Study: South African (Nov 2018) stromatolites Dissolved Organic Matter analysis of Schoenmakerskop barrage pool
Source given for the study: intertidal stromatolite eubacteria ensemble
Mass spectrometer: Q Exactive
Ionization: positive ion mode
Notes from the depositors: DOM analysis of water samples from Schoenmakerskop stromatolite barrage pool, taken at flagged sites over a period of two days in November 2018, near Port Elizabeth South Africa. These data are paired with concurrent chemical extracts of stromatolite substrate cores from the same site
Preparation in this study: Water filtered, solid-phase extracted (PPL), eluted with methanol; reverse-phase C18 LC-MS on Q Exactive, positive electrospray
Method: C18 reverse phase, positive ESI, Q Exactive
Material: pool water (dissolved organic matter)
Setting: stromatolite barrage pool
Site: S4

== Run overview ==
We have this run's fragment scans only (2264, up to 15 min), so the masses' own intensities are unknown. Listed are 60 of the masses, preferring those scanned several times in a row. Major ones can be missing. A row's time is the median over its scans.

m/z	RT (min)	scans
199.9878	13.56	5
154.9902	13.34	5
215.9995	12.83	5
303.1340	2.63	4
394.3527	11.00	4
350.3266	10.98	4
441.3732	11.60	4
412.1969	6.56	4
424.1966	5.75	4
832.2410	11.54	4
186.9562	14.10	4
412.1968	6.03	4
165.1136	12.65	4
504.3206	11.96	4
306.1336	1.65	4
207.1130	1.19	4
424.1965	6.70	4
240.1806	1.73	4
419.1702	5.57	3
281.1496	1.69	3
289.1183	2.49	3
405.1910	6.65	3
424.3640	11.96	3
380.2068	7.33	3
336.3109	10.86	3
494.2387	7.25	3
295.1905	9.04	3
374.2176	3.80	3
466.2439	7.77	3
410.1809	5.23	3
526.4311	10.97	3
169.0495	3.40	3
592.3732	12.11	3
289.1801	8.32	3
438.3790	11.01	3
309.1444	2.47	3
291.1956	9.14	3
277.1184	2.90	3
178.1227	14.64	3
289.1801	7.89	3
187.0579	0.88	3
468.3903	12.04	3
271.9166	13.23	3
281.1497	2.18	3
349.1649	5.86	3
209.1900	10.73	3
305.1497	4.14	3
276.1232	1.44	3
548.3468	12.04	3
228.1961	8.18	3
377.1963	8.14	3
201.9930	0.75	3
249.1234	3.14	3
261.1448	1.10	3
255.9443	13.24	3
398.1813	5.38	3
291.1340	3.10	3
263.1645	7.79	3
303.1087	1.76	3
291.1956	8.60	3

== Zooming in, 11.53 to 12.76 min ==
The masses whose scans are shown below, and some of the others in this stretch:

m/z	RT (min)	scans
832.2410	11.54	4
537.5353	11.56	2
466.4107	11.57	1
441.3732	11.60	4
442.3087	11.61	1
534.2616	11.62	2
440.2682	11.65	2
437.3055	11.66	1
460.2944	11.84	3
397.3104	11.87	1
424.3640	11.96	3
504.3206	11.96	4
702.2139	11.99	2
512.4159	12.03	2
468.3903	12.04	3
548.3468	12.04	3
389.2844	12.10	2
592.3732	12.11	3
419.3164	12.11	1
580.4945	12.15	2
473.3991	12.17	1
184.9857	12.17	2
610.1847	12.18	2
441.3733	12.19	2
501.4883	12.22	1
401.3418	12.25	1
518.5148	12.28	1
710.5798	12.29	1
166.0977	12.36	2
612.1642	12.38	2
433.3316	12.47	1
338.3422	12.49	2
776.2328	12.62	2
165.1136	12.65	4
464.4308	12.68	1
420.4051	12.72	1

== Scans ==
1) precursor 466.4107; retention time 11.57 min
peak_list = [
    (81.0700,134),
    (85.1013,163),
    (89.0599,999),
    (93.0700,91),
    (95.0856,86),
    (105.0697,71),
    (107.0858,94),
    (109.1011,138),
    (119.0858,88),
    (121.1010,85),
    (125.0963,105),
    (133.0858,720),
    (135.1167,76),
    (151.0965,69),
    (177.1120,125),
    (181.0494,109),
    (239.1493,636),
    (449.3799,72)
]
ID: Ion C25H56NO6+, likely [M+NH4]+ of C25H52O6; structure open. Estimated probability 0.91. Class: Organooxygen compounds.
Chance of each structure for C25H52O6 [M+NH4]+:
- 53% CCCCCCCCCCCCCCCOCCOCCOCCOCCOCCO
- 47% other
Fragment ions:
- m/z 81.0700 C6H9+
- m/z 85.1013 C6H13+
- m/z 93.0700 C7H9+
- m/z 95.0856 C7H11+
- m/z 105.0697 C8H9+
- m/z 107.0858 C8H11+
- m/z 109.1011 C8H13+
- m/z 119.0858 C9H11+
- m/z 125.0963 C8H13O+
- m/z 135.1167 C10H15+
- m/z 151.0965 C6H15O4+
- m/z 239.1493 C10H23O6+

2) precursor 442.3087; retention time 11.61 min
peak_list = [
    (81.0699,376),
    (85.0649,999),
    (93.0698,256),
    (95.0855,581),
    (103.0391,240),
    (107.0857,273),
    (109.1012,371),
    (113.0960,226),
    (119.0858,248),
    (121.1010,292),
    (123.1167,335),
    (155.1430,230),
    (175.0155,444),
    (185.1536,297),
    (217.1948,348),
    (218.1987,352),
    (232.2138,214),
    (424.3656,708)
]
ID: Fragments with one fitting formula: 155.1430 C10H19O+, 123.1167 C9H15+, 119.0858 C9H11+, 113.0960 C7H13O+, 109.1012 C8H13+, 107.0857 C8H11+, 103.0391 C4H7O3+, 95.0855 C7H11+, 93.0698 C7H9+, 85.0649 C5H9O+, 81.0699 C6H9+. Formula: undetermined. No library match.

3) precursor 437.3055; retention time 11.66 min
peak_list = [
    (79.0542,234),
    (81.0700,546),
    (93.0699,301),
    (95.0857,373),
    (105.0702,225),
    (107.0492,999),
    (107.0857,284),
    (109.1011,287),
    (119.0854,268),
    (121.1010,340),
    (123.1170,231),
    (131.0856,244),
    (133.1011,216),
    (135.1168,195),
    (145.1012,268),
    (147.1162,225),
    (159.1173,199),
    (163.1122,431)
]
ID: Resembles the [M+H-H2O]+ spectrum of enoxolone (CC1(C(=O)O)CCC2(C)CCC3(C)C(=CC(=O)C4C5(C)CCC(O)C(C)(C)C5CCC43C)C2C1, m/z 453.3363); the precursor differs by -CH4. (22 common, 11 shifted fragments) Ion formula C29H41O3+. The formula is firmer than the structure.
Fragment ions:
- m/z 79.0542 C6H7+
- m/z 81.0700 C6H9+
- m/z 93.0699 C7H9+
- m/z 95.0857 C7H11+
- m/z 105.0702 C8H9+
- m/z 107.0857 C8H11+
- m/z 109.1011 C8H13+
- m/z 119.0854 C9H11+
- m/z 123.1170 C9H15+
- m/z 131.0856 C10H11+
- m/z 133.1011 C10H13+
- m/z 135.1168 C10H15+
- m/z 145.1012 C11H13+
- m/z 147.1162 C11H15+
- m/z 159.1173 C12H15+
- m/z 163.1122 C11H15O+

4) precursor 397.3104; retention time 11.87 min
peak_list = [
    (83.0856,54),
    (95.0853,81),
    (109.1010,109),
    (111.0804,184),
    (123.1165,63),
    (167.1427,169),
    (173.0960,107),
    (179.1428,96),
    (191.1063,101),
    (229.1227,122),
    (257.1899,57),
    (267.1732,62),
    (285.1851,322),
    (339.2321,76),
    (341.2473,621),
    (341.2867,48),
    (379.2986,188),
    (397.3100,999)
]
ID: Best ion formula, uncertain: C27H41O2+. Estimated probability 0.85.
Fragment ions:
- m/z 83.0856 C6H11+
- m/z 95.0853 C7H11+
- m/z 109.1010 C8H13+
- m/z 111.0804 C7H11O+
- m/z 123.1165 C9H15+
- m/z 167.1427 C11H19O+
- m/z 173.0960 C12H13O+
- m/z 179.1428 C12H19O+
- m/z 191.1063 C12H15O2+
- m/z 229.1227 C15H17O2+ loss of C12H24
- m/z 257.1899 C18H25O+ loss of C9H16O
- m/z 285.1851 C19H25O2+ loss of C8H16
- m/z 339.2321 C23H31O2+ loss of C4H10
- m/z 341.2473 C23H33O2+ loss of C4H8
- m/z 379.2986 C27H39O+ loss of H2O
- m/z 397.3100 precursor

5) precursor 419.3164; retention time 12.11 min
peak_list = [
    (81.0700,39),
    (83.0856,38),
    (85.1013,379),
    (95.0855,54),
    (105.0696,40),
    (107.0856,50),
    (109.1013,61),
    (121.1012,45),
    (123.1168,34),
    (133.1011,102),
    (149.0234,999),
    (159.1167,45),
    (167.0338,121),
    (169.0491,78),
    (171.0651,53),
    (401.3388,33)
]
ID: Ion formula C26H43O4+; adduct and structure open. Estimated probability 1.00. Class: Benzene and substituted derivatives.
Fragment ions:
- m/z 85.1013 C6H13+
- m/z 95.0855 C7H11+
- m/z 105.0696 C8H9+
- m/z 107.0856 C8H11+
- m/z 109.1013 C8H13+
- m/z 133.1011 C10H13+
- m/z 149.0234 C8H5O3+
- m/z 159.1167 C12H15+
- m/z 167.0338 C8H7O4+
- m/z 169.0491 C8H9O4+
- m/z 171.0651 C8H11O4+

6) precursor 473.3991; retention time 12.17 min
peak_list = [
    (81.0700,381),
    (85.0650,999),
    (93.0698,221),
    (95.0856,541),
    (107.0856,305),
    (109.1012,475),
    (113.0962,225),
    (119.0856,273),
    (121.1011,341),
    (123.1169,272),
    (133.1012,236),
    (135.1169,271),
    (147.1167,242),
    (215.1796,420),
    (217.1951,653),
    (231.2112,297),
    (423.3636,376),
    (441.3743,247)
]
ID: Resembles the [M+H-H2O]+ spectrum of Protopanaxadiol (CC(C)=CCCC(C)(O)C1CCC2(C)C1C(O)CC1C3(C)CCC(O)C(C)(C)C3CCC12C, m/z 443.3884); the precursor differs by +CH2O. 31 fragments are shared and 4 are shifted. That gives C31H53O3+. The formula is firmer than the structure.
Fragment ions:
- m/z 81.0700 C6H9+
- m/z 85.0650 C5H9O+
- m/z 93.0698 C7H9+
- m/z 95.0856 C7H11+
- m/z 107.0856 C8H11+
- m/z 109.1012 C8H13+
- m/z 113.0962 C7H13O+
- m/z 119.0856 C9H11+
- m/z 123.1169 C9H15+
- m/z 133.1012 C10H13+
- m/z 135.1169 C10H15+
- m/z 147.1167 C11H15+
- m/z 215.1796 C16H23+
- m/z 217.1951 C16H25+

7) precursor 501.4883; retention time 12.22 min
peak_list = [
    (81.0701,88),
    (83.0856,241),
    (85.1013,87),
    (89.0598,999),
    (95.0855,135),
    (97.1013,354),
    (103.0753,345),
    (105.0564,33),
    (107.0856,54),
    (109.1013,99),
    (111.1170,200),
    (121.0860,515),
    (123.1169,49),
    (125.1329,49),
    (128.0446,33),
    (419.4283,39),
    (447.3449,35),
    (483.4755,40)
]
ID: Ion formula C31H65O4+; adduct and structure open. Estimated probability 0.96.
Fragment ions:
- m/z 81.0701 C6H9+
- m/z 83.0856 C6H11+
- m/z 85.1013 C6H13+
- m/z 95.0855 C7H11+
- m/z 97.1013 C7H13+
- m/z 103.0753 C5H11O2+
- m/z 107.0856 C8H11+
- m/z 109.1013 C8H13+
- m/z 111.1170 C8H15+
- m/z 123.1169 C9H15+
- m/z 125.1329 C9H17+
- m/z 483.4755 C31H63O3+ loss of H2O

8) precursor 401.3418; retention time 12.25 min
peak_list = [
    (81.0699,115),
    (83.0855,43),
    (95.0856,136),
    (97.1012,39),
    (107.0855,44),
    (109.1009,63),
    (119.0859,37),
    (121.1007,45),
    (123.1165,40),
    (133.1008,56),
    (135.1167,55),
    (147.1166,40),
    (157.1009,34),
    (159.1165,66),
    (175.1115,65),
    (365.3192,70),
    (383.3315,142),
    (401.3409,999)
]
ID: Ion formula C27H45O2+; adduct and structure open. Estimated probability 1.00. Class: Steroids and steroid derivatives.
Fragment ions:
- m/z 81.0699 C6H9+
- m/z 83.0855 C6H11+
- m/z 95.0856 C7H11+
- m/z 97.1012 C7H13+
- m/z 107.0855 C8H11+
- m/z 109.1009 C8H13+
- m/z 119.0859 C9H11+
- m/z 123.1165 C9H15+
- m/z 133.1008 C10H13+
- m/z 135.1167 C10H15+
- m/z 147.1166 C11H15+
- m/z 157.1009 C12H13+
- m/z 159.1165 C12H15+
- m/z 175.1115 C12H15O+
- m/z 365.3192 C27H41+ loss of 2 H2O
- m/z 383.3315 C27H43O+ loss of H2O
- m/z 401.3409 precursor

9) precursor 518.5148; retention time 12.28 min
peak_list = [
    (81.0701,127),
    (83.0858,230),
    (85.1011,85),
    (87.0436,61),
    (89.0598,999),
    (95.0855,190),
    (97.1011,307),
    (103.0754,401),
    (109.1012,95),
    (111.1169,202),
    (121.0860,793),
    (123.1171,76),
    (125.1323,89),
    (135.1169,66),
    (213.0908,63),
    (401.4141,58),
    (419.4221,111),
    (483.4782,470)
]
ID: Best ion formula, uncertain: C31H68NO4+. Another ion of the same compound would help confirm this. Estimated probability 0.67.
Fragment ions:
- m/z 81.0701 C6H9+
- m/z 83.0858 C6H11+
- m/z 85.1011 C6H13+
- m/z 87.0436 C4H7O2+
- m/z 95.0855 C7H11+
- m/z 97.1011 C7H13+
- m/z 103.0754 C5H11O2+
- m/z 109.1012 C8H13+
- m/z 111.1169 C8H15+
- m/z 123.1171 C9H15+
- m/z 125.1323 C9H17+
- m/z 135.1169 C10H15+
- m/z 401.4141 C29H53+
- m/z 483.4782 C31H63O3+ loss of H2O + NH3

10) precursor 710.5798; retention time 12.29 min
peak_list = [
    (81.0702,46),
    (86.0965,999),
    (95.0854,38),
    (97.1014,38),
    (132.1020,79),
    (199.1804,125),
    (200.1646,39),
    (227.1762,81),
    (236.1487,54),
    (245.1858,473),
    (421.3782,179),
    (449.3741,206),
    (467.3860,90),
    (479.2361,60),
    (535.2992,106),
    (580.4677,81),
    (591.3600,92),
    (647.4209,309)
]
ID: Best ion formula, uncertain: C39H76N5O6+. Estimated probability 0.62.
Chance of each structure for C39H72N4O6 [M+NH4]+:
- 10% CCCCCCCCCCCCC1CC(=O)NC(CC(C)C)C(=O)NC(CC(C)C)C(=O)NC(CC(C)C)C(=O)NC(CC(C)C)C(=O)O1 (in silico)
- 90% other
Fragment ions:
- m/z 81.0702 C6H9+
- m/z 86.0965 C5H12N+
- m/z 132.1020 C6H14NO2+
- m/z 199.1804 C11H23N2O+
- m/z 227.1762 C12H23N2O2+
- m/z 236.1487 C10H22NO5+
- m/z 245.1858 C12H25N2O3+
- m/z 421.3782 C26H49N2O2+
- m/z 449.3741 C27H49N2O3+
- m/z 467.3860 C27H51N2O4+
- m/z 580.4677 C33H62N3O5+ loss of C6H14N2O

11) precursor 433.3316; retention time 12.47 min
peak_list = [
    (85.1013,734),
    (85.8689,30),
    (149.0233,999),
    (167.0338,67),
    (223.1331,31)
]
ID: Ion C27H45O4+, likely [M+H]+ of C27H44O4; structure open. Estimated probability 0.97.
Fragment ions:
- m/z 85.1013 C6H13+
- m/z 149.0233 C8H5O3+
- m/z 167.0338 C8H7O4+

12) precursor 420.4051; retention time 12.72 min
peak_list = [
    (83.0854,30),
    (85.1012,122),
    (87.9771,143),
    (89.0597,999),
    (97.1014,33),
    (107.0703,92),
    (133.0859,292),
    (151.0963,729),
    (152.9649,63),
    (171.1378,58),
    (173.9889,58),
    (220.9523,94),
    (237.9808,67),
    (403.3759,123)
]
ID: Ion C24H54NO4+, likely [M+NH4]+ of C24H50O4; structure open. Estimated probability 0.97. Class: Organooxygen compounds.
Chance of each structure for C24H50O4 [M+NH4]+:
- 48% 2-[2-(2-octadecoxyethoxy)ethoxy]ethanol, CCCCCCCCCCCCCCCCCCOCCOCCOCCO
- 52% other
Fragment ions:
- m/z 85.1012 C6H13+
- m/z 107.0703 C4H11O3+
- m/z 151.0963 C6H15O4+
- m/z 171.1378 C10H19O2+

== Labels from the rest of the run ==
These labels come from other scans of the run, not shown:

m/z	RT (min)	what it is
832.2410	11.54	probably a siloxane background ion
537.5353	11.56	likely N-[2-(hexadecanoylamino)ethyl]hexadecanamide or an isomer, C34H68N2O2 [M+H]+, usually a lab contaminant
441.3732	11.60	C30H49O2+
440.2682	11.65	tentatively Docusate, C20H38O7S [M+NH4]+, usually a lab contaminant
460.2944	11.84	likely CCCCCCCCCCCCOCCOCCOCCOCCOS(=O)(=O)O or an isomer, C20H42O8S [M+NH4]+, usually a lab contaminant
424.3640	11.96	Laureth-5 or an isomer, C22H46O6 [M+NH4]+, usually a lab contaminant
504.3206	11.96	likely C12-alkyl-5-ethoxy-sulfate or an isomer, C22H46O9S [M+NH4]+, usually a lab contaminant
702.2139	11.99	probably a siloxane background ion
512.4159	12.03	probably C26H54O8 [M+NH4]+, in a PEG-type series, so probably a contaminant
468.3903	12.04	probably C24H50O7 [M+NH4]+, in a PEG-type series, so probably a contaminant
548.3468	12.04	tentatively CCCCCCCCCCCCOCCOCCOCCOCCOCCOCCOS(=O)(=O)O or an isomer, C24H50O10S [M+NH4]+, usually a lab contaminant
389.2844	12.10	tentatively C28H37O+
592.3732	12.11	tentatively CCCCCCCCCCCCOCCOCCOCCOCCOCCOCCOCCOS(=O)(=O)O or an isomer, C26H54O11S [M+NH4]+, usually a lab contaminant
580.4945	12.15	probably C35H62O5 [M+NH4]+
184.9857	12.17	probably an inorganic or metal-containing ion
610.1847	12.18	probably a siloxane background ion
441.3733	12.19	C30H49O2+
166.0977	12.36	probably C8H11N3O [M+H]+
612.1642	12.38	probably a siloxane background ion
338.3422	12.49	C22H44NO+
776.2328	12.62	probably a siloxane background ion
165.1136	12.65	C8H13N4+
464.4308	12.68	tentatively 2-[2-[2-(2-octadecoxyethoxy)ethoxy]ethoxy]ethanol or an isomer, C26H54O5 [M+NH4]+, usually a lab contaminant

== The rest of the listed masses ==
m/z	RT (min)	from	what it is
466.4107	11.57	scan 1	probably C25H52O6 [M+NH4]+, in a PEG-type series, so probably a contaminant
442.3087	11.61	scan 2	not assigned
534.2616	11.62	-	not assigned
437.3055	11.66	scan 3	C29H41O3+
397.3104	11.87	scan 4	tentatively C27H41O2+
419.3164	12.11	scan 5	C26H43O4+
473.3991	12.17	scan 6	C31H53O3+
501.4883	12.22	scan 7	C31H65O4+
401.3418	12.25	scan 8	C27H45O2+
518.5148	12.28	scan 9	tentatively C31H68NO4+
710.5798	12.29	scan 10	tentatively C39H76N5O6+
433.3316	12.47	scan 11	probably C27H44O4 [M+H]+
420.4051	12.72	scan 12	probably C24H50O4 [M+NH4]+